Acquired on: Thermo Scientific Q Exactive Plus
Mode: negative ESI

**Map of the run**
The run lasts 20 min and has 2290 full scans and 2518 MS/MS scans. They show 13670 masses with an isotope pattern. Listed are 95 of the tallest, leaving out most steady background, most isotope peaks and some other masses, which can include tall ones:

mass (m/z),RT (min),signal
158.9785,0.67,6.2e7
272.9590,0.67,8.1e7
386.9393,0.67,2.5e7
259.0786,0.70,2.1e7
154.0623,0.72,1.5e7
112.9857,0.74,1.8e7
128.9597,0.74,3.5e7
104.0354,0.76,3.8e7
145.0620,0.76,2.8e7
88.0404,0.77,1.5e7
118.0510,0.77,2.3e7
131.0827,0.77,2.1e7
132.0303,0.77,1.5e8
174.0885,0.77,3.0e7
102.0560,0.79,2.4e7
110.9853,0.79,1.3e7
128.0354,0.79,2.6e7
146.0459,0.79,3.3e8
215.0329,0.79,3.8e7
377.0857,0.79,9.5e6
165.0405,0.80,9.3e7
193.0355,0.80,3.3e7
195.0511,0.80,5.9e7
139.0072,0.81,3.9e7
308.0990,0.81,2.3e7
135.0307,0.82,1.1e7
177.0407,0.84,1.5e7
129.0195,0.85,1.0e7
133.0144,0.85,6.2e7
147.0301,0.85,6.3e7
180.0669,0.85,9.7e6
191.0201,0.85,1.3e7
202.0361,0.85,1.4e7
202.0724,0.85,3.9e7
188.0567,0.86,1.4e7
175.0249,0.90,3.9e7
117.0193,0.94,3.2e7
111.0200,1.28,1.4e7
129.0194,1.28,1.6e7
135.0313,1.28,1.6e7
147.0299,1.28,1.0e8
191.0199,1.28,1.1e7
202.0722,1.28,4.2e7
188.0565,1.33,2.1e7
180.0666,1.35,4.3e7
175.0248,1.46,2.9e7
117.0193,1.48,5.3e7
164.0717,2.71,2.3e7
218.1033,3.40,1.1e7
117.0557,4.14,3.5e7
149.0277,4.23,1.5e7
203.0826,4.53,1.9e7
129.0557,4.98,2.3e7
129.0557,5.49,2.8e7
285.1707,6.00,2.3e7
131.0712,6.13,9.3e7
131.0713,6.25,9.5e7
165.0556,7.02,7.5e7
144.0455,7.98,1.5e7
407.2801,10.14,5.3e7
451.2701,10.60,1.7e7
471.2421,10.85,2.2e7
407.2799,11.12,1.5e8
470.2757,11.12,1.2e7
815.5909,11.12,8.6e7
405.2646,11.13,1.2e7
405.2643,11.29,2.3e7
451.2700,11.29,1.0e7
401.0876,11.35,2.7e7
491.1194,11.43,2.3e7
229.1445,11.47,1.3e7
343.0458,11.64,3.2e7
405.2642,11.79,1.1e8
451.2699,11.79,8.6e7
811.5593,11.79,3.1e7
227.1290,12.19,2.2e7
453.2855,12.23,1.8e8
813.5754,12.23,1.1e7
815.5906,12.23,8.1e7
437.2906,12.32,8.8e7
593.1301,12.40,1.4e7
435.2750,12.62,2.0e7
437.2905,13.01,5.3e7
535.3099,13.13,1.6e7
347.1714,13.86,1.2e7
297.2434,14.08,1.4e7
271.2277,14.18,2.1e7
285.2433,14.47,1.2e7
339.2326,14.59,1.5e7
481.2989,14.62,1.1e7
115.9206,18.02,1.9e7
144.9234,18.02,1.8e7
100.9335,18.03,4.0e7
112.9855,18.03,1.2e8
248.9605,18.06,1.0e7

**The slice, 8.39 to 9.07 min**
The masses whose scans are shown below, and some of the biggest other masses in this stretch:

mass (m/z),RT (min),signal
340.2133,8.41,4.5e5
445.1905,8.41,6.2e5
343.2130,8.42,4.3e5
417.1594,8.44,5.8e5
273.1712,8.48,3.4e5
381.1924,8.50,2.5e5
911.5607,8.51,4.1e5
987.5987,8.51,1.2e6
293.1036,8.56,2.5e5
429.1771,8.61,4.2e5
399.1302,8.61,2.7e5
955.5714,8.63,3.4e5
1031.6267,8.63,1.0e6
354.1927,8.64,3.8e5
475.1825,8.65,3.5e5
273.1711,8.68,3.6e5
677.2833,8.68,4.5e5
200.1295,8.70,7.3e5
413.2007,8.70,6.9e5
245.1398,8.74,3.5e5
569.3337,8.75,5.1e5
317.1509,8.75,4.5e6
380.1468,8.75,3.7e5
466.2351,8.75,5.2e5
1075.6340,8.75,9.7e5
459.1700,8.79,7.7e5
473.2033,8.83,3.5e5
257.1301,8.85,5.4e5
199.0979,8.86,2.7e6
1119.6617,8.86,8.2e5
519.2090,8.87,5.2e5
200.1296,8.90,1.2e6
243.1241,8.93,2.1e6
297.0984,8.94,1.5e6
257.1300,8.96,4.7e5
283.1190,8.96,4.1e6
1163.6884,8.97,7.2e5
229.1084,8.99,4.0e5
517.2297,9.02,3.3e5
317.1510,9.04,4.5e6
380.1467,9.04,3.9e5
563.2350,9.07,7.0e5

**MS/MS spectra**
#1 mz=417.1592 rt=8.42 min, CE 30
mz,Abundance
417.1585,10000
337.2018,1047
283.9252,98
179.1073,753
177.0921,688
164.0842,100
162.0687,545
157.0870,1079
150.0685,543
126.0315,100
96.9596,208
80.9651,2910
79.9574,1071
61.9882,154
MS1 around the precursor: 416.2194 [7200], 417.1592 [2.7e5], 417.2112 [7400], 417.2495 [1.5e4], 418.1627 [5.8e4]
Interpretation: Likely formula C19H30O8S ([M-H]-, ion C19H29O8S-). (p = 0.89).
Fragment ions:
- m/z 80.9651 HO3S-
- m/z 96.9596 HO4S-
- m/z 150.0685 C9H10O2-•
- m/z 157.0870 C8H13O3-
- m/z 162.0687 C10H10O2-•
- m/z 177.0921 C11H13O2-
- m/z 179.1073 C11H15O2-
- m/z 337.2018 C19H29O5- loss of SO3
- m/z 417.1585 C19H29O8S- (precursor)

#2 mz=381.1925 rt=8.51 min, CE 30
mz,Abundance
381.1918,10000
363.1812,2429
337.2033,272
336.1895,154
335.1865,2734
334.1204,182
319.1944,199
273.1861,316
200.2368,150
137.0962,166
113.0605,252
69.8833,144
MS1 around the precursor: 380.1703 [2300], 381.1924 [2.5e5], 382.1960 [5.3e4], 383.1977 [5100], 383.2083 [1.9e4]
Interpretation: Composition C20H29O7-; not identified further. (p = 1.00).
Fragment ions:
- m/z 113.0605 C6H9O2-
- m/z 137.0962 C9H13O-
- m/z 273.1861 C18H25O2-
- m/z 335.1865 C19H27O5- loss of CH2O2
- m/z 363.1812 C20H27O6- loss of H2O
- m/z 381.1918 C20H29O7- (precursor)

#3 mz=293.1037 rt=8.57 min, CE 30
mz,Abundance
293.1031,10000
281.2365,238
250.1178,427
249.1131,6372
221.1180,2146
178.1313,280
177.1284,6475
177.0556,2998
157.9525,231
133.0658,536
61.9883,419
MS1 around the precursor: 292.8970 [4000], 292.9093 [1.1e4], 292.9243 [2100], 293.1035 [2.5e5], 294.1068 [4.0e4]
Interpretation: Likely formula C15H18O6 ([M-H]-, ion C15H17O6-). (p = 0.85).
Fragment ions:
- m/z 133.0658 C9H9O-
- m/z 177.0556 C10H9O3-
- m/z 177.1284 C12H17O-
- m/z 221.1180 C13H17O3- loss of C2O3
- m/z 249.1131 C14H17O4- loss of CO2
- m/z 293.1031 C15H17O6- (precursor)

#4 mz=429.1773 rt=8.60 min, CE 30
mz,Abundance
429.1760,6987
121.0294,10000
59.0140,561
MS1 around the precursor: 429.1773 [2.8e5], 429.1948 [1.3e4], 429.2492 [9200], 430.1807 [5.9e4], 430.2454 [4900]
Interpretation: Likely formula C20H30O10 ([M-H]-, ion C20H29O10-). (p = 0.97).
Fragment ions:
- m/z 59.0140 C2H3O2-
- m/z 121.0294 C7H5O2-
- m/z 429.1760 C20H29O10- (precursor)
Candidates for C20H30O10 [M-H]-, with the chance of each:
- O=C(O)c1ccc(C(=O)OCCOCCOCCOCCOCCOCCO)cc1 (in silico) 0.15
- O=C(O)c1cccc(C(=O)OCCOCCOCCOCCOCCOCCO)c1 (in silico) 0.03
- none of these 0.82

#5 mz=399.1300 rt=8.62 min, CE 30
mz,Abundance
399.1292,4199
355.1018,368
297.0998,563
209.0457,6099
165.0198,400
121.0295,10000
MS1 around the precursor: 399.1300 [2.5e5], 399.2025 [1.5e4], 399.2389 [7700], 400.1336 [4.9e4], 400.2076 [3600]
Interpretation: Likely formula C18H24O10 ([M-H]-, ion C18H23O10-). (p = 0.96).
Fragment ions:
- m/z 121.0295 C7H5O2-
- m/z 165.0198 C8H5O4-
- m/z 209.0457 C10H9O5-
- m/z 399.1292 C18H23O10- (precursor)
Candidates for C18H24O10 [M-H]-, with the chance of each:
- O=C(O)COCCOCCOCCOC(=O)c1ccc(C(=O)OCCO)cc1 (in silico) 0.17
- none of these 0.83

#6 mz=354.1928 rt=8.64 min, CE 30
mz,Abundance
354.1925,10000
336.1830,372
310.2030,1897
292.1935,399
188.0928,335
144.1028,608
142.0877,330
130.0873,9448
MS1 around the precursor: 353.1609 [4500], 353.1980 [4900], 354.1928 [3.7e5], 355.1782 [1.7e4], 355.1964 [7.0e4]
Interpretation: Likely formula C18H29NO6 ([M-H]-, ion C18H28NO6-). (p = 0.98). Class: Carboxylic acids and derivatives.
Fragment ions:
- m/z 130.0873 C6H12NO2-
- m/z 144.1028 C7H14NO2-
- m/z 310.2030 C17H28NO4- loss of CO2
- m/z 354.1925 C18H28NO6- (precursor)

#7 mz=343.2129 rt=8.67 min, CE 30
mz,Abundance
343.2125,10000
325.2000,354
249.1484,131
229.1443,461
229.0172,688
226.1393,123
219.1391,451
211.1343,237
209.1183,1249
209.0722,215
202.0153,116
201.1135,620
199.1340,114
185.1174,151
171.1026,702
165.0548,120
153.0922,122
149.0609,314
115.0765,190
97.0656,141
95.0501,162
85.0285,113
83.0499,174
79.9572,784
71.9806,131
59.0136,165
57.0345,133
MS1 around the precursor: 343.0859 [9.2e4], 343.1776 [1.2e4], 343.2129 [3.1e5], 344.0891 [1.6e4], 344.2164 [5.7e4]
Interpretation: Composition C18H31O6-; not identified further. (p = 0.98).
Fragment ions:
- m/z 57.0345 C3H5O-
- m/z 59.0136 C2H3O2-
- m/z 83.0499 C5H7O-
- m/z 85.0285 C4H5O2-
- m/z 95.0501 C6H7O-
- m/z 97.0656 C6H9O-
- m/z 115.0765 C6H11O2-
- m/z 149.0609 C9H9O2-
- m/z 153.0922 C9H13O2-
- m/z 165.0548 C9H9O3-
- m/z 171.1026 C9H15O3-
- m/z 185.1174 C10H17O3-
- m/z 199.1340 C11H19O3-
- m/z 201.1135 C10H17O4-
- m/z 209.1183 C12H17O3-
- m/z 211.1343 C12H19O3-
- m/z 229.1443 C12H21O4-
- m/z 343.2125 C18H31O6- (precursor)

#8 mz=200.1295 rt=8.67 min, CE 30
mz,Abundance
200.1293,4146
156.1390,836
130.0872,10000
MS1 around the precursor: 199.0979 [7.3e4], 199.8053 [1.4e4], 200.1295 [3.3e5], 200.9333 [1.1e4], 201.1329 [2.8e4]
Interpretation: Likely formula C10H19NO3 ([M-H]-, ion C10H18NO3-). (p = 0.99). Class: Carboxylic acids and derivatives.
Fragment ions:
- m/z 130.0872 C6H12NO2- loss of C4H6O
- m/z 156.1390 C9H18NO- loss of CO2
- m/z 200.1293 C10H18NO3- (precursor)
Candidates for C10H19NO3 [M-H]-, with the chance of each:
- C4:0 N-Acyl Leucine, CCCC(=O)NC(CC(C)C)C(=O)O 0.19
- N-butyryl-isoleucine, CCCC(=O)NC(C(=O)O)C(C)CC 0.03
- none of these 0.78

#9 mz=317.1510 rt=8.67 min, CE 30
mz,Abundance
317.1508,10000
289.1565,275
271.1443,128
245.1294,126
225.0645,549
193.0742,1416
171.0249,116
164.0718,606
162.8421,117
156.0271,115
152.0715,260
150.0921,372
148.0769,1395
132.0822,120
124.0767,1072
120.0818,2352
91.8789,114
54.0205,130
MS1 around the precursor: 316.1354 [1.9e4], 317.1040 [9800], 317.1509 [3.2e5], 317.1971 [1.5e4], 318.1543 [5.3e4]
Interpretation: Ion formula probably C17H21N2O4-. (p = 0.90).
Fragment ions:
- m/z 120.0818 C8H10N-
- m/z 124.0767 C7H10NO-
- m/z 132.0822 C9H10N-
- m/z 148.0769 C9H10NO-
- m/z 150.0921 C9H12NO-
- m/z 152.0715 C8H10NO2-
- m/z 164.0718 C9H10NO2-
- m/z 193.0742 C10H11NO3-•
- m/z 245.1294 C14H17N2O2- loss of C3H4O2
- m/z 271.1443 C16H19N2O2- loss of CH2O2
- m/z 289.1565 C16H21N2O3- loss of CO
- m/z 317.1508 C17H21N2O4- (precursor)

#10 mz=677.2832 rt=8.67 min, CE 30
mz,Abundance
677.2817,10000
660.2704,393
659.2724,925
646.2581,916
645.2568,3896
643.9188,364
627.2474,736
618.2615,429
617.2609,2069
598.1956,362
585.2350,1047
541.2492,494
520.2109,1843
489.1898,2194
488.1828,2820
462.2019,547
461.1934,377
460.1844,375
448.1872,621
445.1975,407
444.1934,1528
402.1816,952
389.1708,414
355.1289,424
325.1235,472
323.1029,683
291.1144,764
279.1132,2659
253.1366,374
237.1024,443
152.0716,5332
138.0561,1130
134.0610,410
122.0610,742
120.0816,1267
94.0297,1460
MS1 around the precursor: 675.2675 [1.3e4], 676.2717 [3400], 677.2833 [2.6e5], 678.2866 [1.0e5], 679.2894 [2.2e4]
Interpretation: Composition C35H41N4O10-; not identified further. (p = 0.97). Class: Tetrapyrroles and derivatives.
Fragment ions:
- m/z 94.0297 C5H4NO-
- m/z 120.0816 C8H10N-
- m/z 122.0610 C7H8NO-
- m/z 134.0610 C8H8NO-
- m/z 138.0561 C7H8NO2-
- m/z 152.0716 C8H10NO2-
- m/z 237.1024 C15H13N2O-
- m/z 279.1132 C17H15N2O2-
- m/z 291.1144 C18H15N2O2-
- m/z 323.1029 C18H15N2O4-
- m/z 325.1235 C23H17O2-
- m/z 355.1289 C19H19N2O5-
- m/z 389.1708 C20H25N2O6-
- m/z 402.1816 C24H24N3O3-
- m/z 444.1934 C26H26N3O4-
- m/z 448.1872 C25H26N3O5-
- m/z 461.1934 C23H29N2O8-
- m/z 462.2019 C26H28N3O5-
- m/z 488.1828 C27H26N3O6-
- m/z 489.1898 C27H27N3O6-•
- m/z 520.2109 C33H30NO5-
- m/z 585.2350 C32H33N4O7- loss of C3H8O3
- m/z 617.2609 C33H37N4O8- loss of C2H4O2
- m/z 627.2474 C34H35N4O8-
- m/z 645.2568 C34H37N4O9- loss of CH4O
- m/z 659.2724 C35H39N4O9- loss of H2O
- m/z 677.2817 C35H41N4O10- (precursor)

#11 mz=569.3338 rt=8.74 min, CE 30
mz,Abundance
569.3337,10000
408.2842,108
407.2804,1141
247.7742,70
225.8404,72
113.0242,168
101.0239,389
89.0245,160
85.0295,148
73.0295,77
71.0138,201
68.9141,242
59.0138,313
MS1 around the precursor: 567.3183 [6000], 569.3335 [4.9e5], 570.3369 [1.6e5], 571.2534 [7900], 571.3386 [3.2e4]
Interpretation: Composition C30H49O10-; not identified further. (p = 1.00).
Fragment ions:
- m/z 59.0138 C2H3O2-
- m/z 71.0138 C3H3O2-
- m/z 73.0295 C3H5O2-
- m/z 85.0295 C4H5O2-
- m/z 89.0245 C3H5O3-
- m/z 101.0239 C4H5O3-
- m/z 113.0242 C5H5O3-
- m/z 407.2804 C24H39O5-
- m/z 569.3337 C30H49O10- (precursor)

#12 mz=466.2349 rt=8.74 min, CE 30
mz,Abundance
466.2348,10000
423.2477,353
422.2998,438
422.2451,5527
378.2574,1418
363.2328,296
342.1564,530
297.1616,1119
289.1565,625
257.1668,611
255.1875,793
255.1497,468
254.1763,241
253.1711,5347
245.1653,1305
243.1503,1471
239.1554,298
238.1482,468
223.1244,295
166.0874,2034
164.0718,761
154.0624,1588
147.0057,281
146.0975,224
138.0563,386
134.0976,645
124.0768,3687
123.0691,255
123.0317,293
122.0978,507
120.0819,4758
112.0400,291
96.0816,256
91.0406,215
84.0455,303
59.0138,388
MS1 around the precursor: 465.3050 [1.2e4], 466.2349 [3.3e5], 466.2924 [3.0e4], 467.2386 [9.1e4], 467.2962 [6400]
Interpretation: Likely formula C26H33N3O5 ([M-H]-, ion C26H32N3O5-). (p = 0.95).
Fragment ions:
- m/z 59.0138 C2H3O2-
- m/z 84.0455 C4H6NO-
- m/z 96.0816 C6H10N-
- m/z 112.0400 C5H6NO2-
- m/z 120.0819 C8H10N-
- m/z 122.0978 C8H12N-
- m/z 124.0768 C7H10NO-
- m/z 134.0976 C9H12N-
- m/z 138.0563 C7H8NO2-
- m/z 146.0975 C10H12N-
- m/z 154.0624 C6H8N3O2-
- m/z 164.0718 C9H10NO2-
- m/z 166.0874 C9H12NO2-
- m/z 223.1244 C15H15N2-
- m/z 239.1554 C16H19N2-
- m/z 243.1503 C15H19N2O-
- m/z 245.1653 C15H21N2O-
- m/z 253.1711 C17H21N2-
- m/z 255.1497 C16H19N2O-
- m/z 255.1875 C17H23N2-
- m/z 289.1565 C16H21N2O3-
- m/z 297.1616 C18H21N2O2-
- m/z 363.2328 C25H31O2-
- m/z 422.2451 C25H32N3O3- loss of CO2
- m/z 466.2348 C26H32N3O5- (precursor)

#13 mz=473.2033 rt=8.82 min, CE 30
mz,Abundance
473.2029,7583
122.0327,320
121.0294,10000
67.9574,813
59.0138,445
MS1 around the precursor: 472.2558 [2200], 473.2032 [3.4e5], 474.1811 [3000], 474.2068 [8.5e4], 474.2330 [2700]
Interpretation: Ion formula probably C22H33O11-. (p = 0.59).
Fragment ions:
- m/z 59.0138 C2H3O2-
- m/z 121.0294 C7H5O2-
- m/z 473.2029 C22H33O11- (precursor)
Candidates for C22H34O11 [M-H]-, with the chance of each:
- O=C(O)c1ccc(C(=O)OCCOCCOCCOCCOCCOCCOCCO)cc1 (in silico) 0.08
- O=C(O)c1ccccc1C(=O)OCCOCCOCCOCCOCCOCCOCCO (in silico) 0.03
- O=C(O)c1cccc(C(=O)OCCOCCOCCOCCOCCOCCOCCO)c1 (in silico) 0.03
- none of these 0.86

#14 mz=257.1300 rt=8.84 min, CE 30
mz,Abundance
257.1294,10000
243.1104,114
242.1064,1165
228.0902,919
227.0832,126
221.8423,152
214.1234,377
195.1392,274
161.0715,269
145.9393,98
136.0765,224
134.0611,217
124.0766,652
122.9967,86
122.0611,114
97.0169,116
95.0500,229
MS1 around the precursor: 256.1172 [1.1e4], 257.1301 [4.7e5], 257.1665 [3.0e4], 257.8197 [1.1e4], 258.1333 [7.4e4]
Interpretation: Ion formula probably C15H17N2O2-. (p = 0.83).
Fragment ions:
- m/z 95.0500 C6H7O-
- m/z 122.0611 C7H8NO-
- m/z 124.0766 C7H10NO-
- m/z 134.0611 C8H8NO-
- m/z 136.0765 C8H10NO-
- m/z 161.0715 C9H9N2O- loss of C6H8O
- m/z 214.1234 C14H16NO- loss of HNCO
- m/z 227.0832 C13H11N2O2- loss of C2H6
- m/z 228.0902 C13H12N2O2-•
- m/z 242.1064 C14H14N2O2-•
- m/z 257.1294 C15H17N2O2- (precursor)

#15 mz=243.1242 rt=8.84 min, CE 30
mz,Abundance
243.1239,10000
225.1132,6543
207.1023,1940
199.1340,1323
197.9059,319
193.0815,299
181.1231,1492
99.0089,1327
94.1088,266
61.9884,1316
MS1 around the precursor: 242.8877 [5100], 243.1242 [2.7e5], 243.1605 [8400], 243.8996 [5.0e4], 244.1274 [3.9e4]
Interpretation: Composition C12H19O5-; not identified further. (p = 1.00).
Fragment ions:
- m/z 99.0089 C4H3O3-
- m/z 181.1231 C11H17O2- loss of CH2O3
- m/z 199.1340 C11H19O3- loss of CO2
- m/z 207.1023 C12H15O3- loss of 2 H2O
- m/z 225.1132 C12H17O4- loss of H2O
- m/z 243.1239 C12H19O5- (precursor)

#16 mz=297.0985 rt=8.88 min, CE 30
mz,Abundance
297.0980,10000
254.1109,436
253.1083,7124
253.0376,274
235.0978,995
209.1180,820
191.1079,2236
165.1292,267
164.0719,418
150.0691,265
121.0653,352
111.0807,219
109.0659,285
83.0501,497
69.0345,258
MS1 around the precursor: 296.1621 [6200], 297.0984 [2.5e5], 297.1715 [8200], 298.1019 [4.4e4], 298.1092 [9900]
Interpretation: Likely formula C14H18O7 ([M-H]-, ion C14H17O7-). (p = 0.98).
Fragment ions:
- m/z 83.0501 C5H7O-
- m/z 109.0659 C7H9O-
- m/z 121.0653 C8H9O-
- m/z 191.1079 C12H15O2-
- m/z 209.1180 C12H17O3- loss of C2O4
- m/z 235.0978 C13H15O4- loss of CH2O3
- m/z 253.1083 C13H17O5- loss of CO2
- m/z 297.0980 C14H17O7- (precursor)

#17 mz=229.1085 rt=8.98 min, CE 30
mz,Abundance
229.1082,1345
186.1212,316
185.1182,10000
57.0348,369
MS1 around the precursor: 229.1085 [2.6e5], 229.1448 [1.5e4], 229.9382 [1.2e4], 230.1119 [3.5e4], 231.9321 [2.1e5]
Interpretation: Likely formula C11H18O5 ([M-H]-, ion C11H17O5-). (p = 0.99).
Fragment ions:
- m/z 185.1182 C10H17O3- loss of CO2
- m/z 229.1082 C11H17O5- (precursor)

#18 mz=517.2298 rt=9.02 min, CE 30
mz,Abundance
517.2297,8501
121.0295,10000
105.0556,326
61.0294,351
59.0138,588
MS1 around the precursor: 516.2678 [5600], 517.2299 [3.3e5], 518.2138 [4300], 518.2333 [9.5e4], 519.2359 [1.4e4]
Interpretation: Ion formula probably C24H37O12-. (p = 0.67).
Fragment ions:
- m/z 59.0138 C2H3O2-
- m/z 121.0295 C7H5O2-
- m/z 517.2297 C24H37O12- (precursor)

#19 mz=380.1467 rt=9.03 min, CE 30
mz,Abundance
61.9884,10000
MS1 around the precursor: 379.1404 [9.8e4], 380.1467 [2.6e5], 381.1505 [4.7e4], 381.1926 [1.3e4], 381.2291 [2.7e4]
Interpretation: Composition C17H22N3O7-; not identified further. (p = 0.95)

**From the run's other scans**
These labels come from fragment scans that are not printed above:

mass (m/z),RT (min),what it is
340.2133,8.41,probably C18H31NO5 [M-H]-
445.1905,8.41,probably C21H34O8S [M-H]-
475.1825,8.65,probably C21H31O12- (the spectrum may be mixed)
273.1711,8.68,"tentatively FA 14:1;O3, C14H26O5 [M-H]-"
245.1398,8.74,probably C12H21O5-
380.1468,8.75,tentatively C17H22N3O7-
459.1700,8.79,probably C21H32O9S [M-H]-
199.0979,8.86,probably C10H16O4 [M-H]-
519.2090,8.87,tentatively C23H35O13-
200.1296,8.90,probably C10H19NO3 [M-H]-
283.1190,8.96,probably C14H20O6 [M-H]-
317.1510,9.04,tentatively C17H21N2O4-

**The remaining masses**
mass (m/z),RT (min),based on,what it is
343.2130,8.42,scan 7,C18H31O6-
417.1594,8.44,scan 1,probably C19H30O8S [M-H]-
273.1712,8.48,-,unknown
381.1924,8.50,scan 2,C20H29O7-
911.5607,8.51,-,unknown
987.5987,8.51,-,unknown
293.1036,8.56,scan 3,probably C15H18O6 [M-H]-
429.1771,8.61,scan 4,probably C20H30O10 [M-H]-
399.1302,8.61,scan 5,probably C18H24O10 [M-H]-
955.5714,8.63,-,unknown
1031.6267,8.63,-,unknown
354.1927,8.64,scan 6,probably C18H29NO6 [M-H]-
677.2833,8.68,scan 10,C35H41N4O10-
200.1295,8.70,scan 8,probably C10H19NO3 [M-H]-
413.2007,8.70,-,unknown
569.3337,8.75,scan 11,C30H49O10-
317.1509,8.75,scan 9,tentatively C17H21N2O4-
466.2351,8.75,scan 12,probably C26H33N3O5 [M-H]-
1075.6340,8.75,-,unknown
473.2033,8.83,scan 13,tentatively C22H33O11-
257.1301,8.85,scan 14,tentatively C15H17N2O2-
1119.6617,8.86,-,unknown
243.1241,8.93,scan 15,C12H19O5-
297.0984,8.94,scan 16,probably C14H18O7 [M-H]-
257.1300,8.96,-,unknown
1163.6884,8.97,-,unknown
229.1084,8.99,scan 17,probably C11H18O5 [M-H]-
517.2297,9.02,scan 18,tentatively C24H37O12-
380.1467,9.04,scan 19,C17H22N3O7-
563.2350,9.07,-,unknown